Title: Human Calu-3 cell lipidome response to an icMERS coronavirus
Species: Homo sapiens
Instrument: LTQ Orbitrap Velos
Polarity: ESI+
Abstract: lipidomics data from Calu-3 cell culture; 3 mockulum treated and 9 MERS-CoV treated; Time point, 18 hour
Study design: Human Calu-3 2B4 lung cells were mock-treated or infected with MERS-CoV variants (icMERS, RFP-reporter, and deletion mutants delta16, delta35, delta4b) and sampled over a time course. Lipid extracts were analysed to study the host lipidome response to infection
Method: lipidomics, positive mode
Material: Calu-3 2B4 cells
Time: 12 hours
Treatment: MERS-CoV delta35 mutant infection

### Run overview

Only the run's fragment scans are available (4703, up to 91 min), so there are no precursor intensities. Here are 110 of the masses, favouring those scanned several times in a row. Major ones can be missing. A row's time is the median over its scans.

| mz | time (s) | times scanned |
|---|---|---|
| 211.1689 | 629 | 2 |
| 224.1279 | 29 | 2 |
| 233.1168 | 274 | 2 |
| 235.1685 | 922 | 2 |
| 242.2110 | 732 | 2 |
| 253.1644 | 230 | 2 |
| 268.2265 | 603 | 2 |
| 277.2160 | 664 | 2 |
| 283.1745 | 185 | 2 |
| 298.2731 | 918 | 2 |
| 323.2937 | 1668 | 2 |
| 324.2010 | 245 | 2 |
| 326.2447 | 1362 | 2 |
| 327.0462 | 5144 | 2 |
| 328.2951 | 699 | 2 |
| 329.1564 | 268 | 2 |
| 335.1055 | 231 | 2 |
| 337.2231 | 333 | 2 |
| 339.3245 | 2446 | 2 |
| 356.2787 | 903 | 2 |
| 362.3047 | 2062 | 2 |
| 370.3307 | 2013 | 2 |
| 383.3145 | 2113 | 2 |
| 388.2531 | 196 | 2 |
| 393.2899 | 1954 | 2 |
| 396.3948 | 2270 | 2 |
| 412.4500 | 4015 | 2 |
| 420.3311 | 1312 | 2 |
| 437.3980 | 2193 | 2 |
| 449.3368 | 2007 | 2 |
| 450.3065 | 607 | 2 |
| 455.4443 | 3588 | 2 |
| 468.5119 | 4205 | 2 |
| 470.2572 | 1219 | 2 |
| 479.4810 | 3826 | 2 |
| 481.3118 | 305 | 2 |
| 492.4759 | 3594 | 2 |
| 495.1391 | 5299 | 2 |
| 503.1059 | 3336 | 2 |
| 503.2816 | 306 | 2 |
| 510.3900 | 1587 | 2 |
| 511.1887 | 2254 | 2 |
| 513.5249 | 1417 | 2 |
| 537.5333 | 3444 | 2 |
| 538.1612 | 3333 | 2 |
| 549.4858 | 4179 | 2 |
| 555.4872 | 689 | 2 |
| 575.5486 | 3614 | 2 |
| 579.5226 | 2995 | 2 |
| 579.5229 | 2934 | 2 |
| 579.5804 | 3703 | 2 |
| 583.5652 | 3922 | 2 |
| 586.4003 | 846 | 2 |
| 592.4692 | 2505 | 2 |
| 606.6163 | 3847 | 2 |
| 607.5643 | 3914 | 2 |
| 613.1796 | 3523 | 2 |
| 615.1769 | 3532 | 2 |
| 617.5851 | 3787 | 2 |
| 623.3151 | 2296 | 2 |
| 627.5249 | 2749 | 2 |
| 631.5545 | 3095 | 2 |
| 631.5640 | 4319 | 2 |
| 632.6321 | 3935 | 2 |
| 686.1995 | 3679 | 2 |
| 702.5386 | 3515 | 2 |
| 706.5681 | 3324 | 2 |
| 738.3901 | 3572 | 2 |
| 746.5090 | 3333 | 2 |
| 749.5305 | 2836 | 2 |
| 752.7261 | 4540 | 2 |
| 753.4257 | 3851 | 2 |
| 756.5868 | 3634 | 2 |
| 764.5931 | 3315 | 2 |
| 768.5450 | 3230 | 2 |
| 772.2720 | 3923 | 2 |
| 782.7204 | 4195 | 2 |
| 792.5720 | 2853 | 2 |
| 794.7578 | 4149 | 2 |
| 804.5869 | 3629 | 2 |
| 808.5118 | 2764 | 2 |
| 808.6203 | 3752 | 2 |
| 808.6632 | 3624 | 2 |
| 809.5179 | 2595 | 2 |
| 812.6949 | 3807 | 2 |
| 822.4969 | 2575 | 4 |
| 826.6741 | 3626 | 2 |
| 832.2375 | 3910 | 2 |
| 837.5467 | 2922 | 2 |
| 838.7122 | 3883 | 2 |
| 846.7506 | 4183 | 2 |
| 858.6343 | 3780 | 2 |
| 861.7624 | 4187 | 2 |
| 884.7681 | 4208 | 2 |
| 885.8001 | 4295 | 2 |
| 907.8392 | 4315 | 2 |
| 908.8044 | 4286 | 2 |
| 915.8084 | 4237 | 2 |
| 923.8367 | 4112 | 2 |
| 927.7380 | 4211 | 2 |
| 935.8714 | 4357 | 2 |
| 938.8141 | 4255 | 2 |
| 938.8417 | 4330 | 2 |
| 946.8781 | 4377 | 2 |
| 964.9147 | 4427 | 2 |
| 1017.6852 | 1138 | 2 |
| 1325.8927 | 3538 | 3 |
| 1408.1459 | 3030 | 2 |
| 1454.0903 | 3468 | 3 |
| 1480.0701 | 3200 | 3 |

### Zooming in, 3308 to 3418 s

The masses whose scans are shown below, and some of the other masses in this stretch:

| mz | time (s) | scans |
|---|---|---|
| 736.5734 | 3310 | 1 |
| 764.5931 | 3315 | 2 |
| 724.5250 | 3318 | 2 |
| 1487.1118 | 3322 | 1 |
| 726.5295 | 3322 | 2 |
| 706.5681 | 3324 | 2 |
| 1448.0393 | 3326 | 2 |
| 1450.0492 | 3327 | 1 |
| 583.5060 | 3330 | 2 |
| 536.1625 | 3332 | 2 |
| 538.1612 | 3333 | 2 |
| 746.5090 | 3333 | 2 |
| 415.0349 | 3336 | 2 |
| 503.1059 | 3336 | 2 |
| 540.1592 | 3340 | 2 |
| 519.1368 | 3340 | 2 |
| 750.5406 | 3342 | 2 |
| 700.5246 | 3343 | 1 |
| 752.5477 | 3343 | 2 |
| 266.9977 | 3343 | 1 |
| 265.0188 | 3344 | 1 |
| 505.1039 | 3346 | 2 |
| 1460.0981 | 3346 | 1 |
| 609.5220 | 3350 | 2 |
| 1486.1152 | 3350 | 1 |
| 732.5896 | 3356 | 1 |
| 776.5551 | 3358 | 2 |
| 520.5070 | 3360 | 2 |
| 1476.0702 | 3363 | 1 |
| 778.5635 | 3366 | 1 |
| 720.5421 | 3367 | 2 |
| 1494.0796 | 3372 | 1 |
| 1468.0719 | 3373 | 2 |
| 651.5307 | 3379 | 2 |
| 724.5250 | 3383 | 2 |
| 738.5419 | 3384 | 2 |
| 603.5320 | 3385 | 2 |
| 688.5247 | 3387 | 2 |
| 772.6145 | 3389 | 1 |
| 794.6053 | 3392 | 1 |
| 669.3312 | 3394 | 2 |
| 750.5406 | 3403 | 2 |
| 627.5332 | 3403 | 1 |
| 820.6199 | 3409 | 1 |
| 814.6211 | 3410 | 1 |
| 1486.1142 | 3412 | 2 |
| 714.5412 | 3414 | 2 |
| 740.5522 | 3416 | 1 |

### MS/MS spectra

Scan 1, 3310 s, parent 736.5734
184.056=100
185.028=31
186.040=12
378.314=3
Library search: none. Ranked ion formulas (unconfirmed): C40H84NO6P2+, score 0.09.

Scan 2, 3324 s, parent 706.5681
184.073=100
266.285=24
Probably PC O-31:0, C39H80NO7P, as [M+H]+. Confidence 0.72.
Peak assignments: 184.073: C5H15NO4P+; 266.285: C18H36N+

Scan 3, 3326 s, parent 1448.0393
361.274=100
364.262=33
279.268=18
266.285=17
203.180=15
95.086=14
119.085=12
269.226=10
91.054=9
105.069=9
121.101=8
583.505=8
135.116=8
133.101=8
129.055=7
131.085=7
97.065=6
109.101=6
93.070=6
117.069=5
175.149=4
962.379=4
Probably PE O-36:5, C41H74NO7P, as [2M+H]+. Another ion of the same compound would help confirm this. Confidence 0.88.
Peak assignments: 91.054: C7H7+; 93.070: C7H9+; 95.086: C7H11+; 97.065: C6H9O+; 105.069: C8H9+; 109.101: C8H13+; 117.069: C9H9+; 119.085: C9H11+; 121.101: C9H13+; 129.055: C6H9O3+; 131.085: C10H11+; 133.101: C10H13+; 135.116: C10H15+; 175.149: C13H19+; 203.180: C15H23+; 266.285: C18H36N+; 279.268: C19H35O+; 361.274: C23H37O3+; 364.262: C18H39NO4P+

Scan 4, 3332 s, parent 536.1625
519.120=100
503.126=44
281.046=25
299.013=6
Likely siloxane background ion. A better scan would help confirm this. Confidence 0.93.

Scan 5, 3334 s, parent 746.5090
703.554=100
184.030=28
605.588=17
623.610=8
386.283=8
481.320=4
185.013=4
Ion formula probably C41H74NNaO7P+. A better scan would help confirm this. Much of the strong signal is not assigned to this ion.

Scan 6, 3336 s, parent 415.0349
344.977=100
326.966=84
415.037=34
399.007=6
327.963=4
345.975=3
Likely inorganic or metal-containing ion. Confidence 0.80.

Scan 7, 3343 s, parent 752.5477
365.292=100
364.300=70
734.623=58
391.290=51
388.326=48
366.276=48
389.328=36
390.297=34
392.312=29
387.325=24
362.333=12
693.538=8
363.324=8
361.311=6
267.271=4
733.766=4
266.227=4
Ion formula probably C43H77NO7P+. The selected precursor is its M+2 isotope peak. Confidence 0.64.

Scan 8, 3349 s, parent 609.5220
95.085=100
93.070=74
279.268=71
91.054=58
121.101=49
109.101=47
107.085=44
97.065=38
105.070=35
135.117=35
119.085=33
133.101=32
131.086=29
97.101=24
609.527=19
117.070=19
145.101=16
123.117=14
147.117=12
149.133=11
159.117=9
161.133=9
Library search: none. Ranked ion formulas (unconfirmed): C41H69O3+, score 0.87. If right, neutral C41H68O3, [M+H]+. If C41H69O3+: assigned ions: 279.268 C19H35O+, 161.133 C12H17+, 159.117 C12H15+, 149.133 C11H17+, 147.117 C11H15+, 145.101 C11H13+, 135.117 C10H15+, 133.101 C10H13+, 131.086 C10H11+, 123.117 C9H15+, 121.101 C9H13+, 119.085 C9H11+, 117.070 C9H9+, 109.101 C8H13+, 107.085 C8H11+, 105.070 C8H9+, 97.101 C7H13+, 97.065 C6H9O+, 95.085 C7H11+, 93.070 C7H9+, 91.054 C7H7+.

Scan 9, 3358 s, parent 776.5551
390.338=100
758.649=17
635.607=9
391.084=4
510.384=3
Ion formula probably C45H79NO7P+. Confidence 0.85.
Peak assignments: 390.338: C25H44NO2+

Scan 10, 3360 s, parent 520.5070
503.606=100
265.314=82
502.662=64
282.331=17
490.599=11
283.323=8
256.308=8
Composition C34H66NO2+; not identified further. A better scan would help confirm this. Much of the strong signal is not assigned to this ion.

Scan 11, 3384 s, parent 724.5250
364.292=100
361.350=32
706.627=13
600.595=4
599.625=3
Composition C41H75NO7P+; not identified further. A better scan would help confirm this.

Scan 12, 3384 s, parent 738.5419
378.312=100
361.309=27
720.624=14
Composition C42H77NO7P+; not identified further. Confidence 0.97. Likely class: Glycerophospholipids. A better scan would help confirm this.
Peak assignments: 361.309: C24H41O2+; 378.312: C20H45NO3P+

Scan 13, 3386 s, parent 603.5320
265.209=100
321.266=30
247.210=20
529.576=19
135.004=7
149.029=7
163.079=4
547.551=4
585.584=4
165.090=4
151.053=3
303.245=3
Composition C39H71O4+; not identified further. A better scan would help confirm this. Much of the strong signal is not assigned to this ion.

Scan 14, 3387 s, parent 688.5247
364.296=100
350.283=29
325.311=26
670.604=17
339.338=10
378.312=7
Composition C38H75NO7P+; not identified further. A better scan would help confirm this.

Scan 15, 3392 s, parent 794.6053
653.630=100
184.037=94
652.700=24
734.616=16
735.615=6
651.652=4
Ion formula probably C46H85NO7P+. A better scan would help confirm this.

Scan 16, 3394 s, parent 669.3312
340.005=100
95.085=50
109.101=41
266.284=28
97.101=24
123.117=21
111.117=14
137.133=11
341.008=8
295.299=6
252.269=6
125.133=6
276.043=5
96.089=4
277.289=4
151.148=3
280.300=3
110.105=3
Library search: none. No formula scored well. Low-mass fragments fit 137.133 C10H17+, 125.133 C9H17+, 123.117 C9H15+, 111.117 C8H15+, 109.101 C8H13+, 97.101 C7H13+, 95.085 C7H11+.

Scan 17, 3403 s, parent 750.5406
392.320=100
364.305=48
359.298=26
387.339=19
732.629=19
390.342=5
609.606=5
Ion formula probably C43H77NO7P+. A better scan would help confirm this. Confidence 0.72.

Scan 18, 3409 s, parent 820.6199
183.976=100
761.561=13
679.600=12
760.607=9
Ion formula probably C48H87NO7P+.

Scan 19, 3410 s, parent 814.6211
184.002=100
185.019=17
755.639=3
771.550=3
Ion formula probably C46H87NO8P+. The selected precursor is its M+2 isotope peak.

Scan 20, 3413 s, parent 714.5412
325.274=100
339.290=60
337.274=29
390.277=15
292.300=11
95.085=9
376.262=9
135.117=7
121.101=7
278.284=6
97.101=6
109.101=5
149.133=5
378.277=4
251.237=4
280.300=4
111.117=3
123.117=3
Ion C40H77NO7P+, likely [M+H]+ of C40H76NO7P; structure open. Confidence 0.99. Likely class: Glycerophospholipids.
Peak assignments: 95.085: C7H11+; 97.101: C7H13+; 109.101: C8H13+; 121.101: C9H13+; 135.117: C10H15+; 149.133: C11H17+; 251.237: C17H31O+; 278.284: C19H36N+; 292.300: C20H38N+; 325.274: C20H37O3+; 337.274: C21H37O3+; 339.290: C21H39O3+; 376.262: C19H39NO4P+; 378.277: C19H41NO4P+; 390.277: C20H41NO4P+

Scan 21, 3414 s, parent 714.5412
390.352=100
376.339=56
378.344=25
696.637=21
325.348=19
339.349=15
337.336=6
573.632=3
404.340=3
Ion C40H77NO7P+, likely [M+H]+ of C40H76NO7P; structure open. Confidence 0.93. Likely class: Glycerophospholipids. A better scan would help confirm this.
Peak assignments: 325.348: C22H45O+

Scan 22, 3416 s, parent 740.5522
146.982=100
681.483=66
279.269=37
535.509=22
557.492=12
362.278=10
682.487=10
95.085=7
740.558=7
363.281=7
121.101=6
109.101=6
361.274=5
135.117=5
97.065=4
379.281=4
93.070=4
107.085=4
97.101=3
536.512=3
Ion C40H80NNaO7P+, likely [M+Na]+ of C40H80NO7P; structure open. Confidence 0.87. Likely class: Glycerophospholipids.
Peak assignments: 95.085: C7H11+; 97.065: C6H9O+; 109.101: C8H13+; 121.101: C9H13+; 135.117: C10H15+; 146.982: C2H5NaO4P+; 279.269: C19H35O+; 361.274: C23H37O3+; 379.281: C21H40NaO4+; 535.509: C35H67O3+; 681.483: C37H71NaO7P+ (C3H9N lost); 740.558: precursor

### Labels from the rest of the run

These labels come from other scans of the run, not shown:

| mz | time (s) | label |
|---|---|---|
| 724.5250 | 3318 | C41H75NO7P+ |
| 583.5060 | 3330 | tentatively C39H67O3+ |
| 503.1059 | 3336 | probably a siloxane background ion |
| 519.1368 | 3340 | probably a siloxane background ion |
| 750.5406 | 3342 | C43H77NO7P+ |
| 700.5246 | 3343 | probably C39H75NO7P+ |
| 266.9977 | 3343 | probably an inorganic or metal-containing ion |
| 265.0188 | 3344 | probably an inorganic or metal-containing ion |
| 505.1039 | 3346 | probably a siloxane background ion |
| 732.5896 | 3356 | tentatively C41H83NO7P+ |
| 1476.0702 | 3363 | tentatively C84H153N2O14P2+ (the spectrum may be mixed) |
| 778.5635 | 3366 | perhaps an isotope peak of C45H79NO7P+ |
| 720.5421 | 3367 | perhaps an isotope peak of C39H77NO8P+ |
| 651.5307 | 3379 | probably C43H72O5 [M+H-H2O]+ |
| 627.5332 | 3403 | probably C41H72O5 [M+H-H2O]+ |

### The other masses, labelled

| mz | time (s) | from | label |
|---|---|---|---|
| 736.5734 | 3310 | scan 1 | not assigned |
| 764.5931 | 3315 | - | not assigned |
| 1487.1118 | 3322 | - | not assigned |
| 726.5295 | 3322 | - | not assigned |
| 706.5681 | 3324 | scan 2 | likely PC O-31:0, C39H80NO7P [M+H]+ |
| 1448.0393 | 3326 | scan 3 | likely PE O-36:5, C41H74NO7P [2M+H]+ |
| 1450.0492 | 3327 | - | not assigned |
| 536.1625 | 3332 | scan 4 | probably a siloxane background ion |
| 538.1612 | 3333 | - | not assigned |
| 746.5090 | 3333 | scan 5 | tentatively C41H74NNaO7P+ (the spectrum may be mixed) |
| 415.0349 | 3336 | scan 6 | probably an inorganic or metal-containing ion |
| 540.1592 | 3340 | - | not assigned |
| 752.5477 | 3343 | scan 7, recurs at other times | perhaps an isotope peak of C43H77NO7P+ (perhaps background, or a peak's tail) |
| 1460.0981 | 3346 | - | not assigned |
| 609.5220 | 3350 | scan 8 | not assigned |
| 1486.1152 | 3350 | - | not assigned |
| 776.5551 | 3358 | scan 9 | tentatively C45H79NO7P+ |
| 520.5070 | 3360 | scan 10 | probably C34H66NO2+ (the spectrum may be mixed) |
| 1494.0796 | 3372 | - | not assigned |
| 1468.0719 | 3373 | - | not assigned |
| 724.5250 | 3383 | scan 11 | probably C41H75NO7P+ |
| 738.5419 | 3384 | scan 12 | probably C42H77NO7P+ |
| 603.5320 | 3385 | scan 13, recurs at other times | probably C39H71O4+ (the spectrum may be mixed) (perhaps background, or a peak's tail) |
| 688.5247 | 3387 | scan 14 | probably C38H75NO7P+ |
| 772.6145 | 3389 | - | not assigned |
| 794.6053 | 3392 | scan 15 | tentatively C46H85NO7P+ |
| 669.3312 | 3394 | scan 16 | not assigned |
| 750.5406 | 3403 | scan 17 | tentatively C43H77NO7P+ |
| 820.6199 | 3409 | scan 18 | tentatively C48H87NO7P+ |
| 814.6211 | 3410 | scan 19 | perhaps an isotope peak of C46H87NO8P+ |
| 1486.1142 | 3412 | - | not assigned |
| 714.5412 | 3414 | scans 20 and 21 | probably C40H76NO7P [M+H]+ |
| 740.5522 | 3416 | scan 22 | probably C40H80NO7P [M+Na]+ |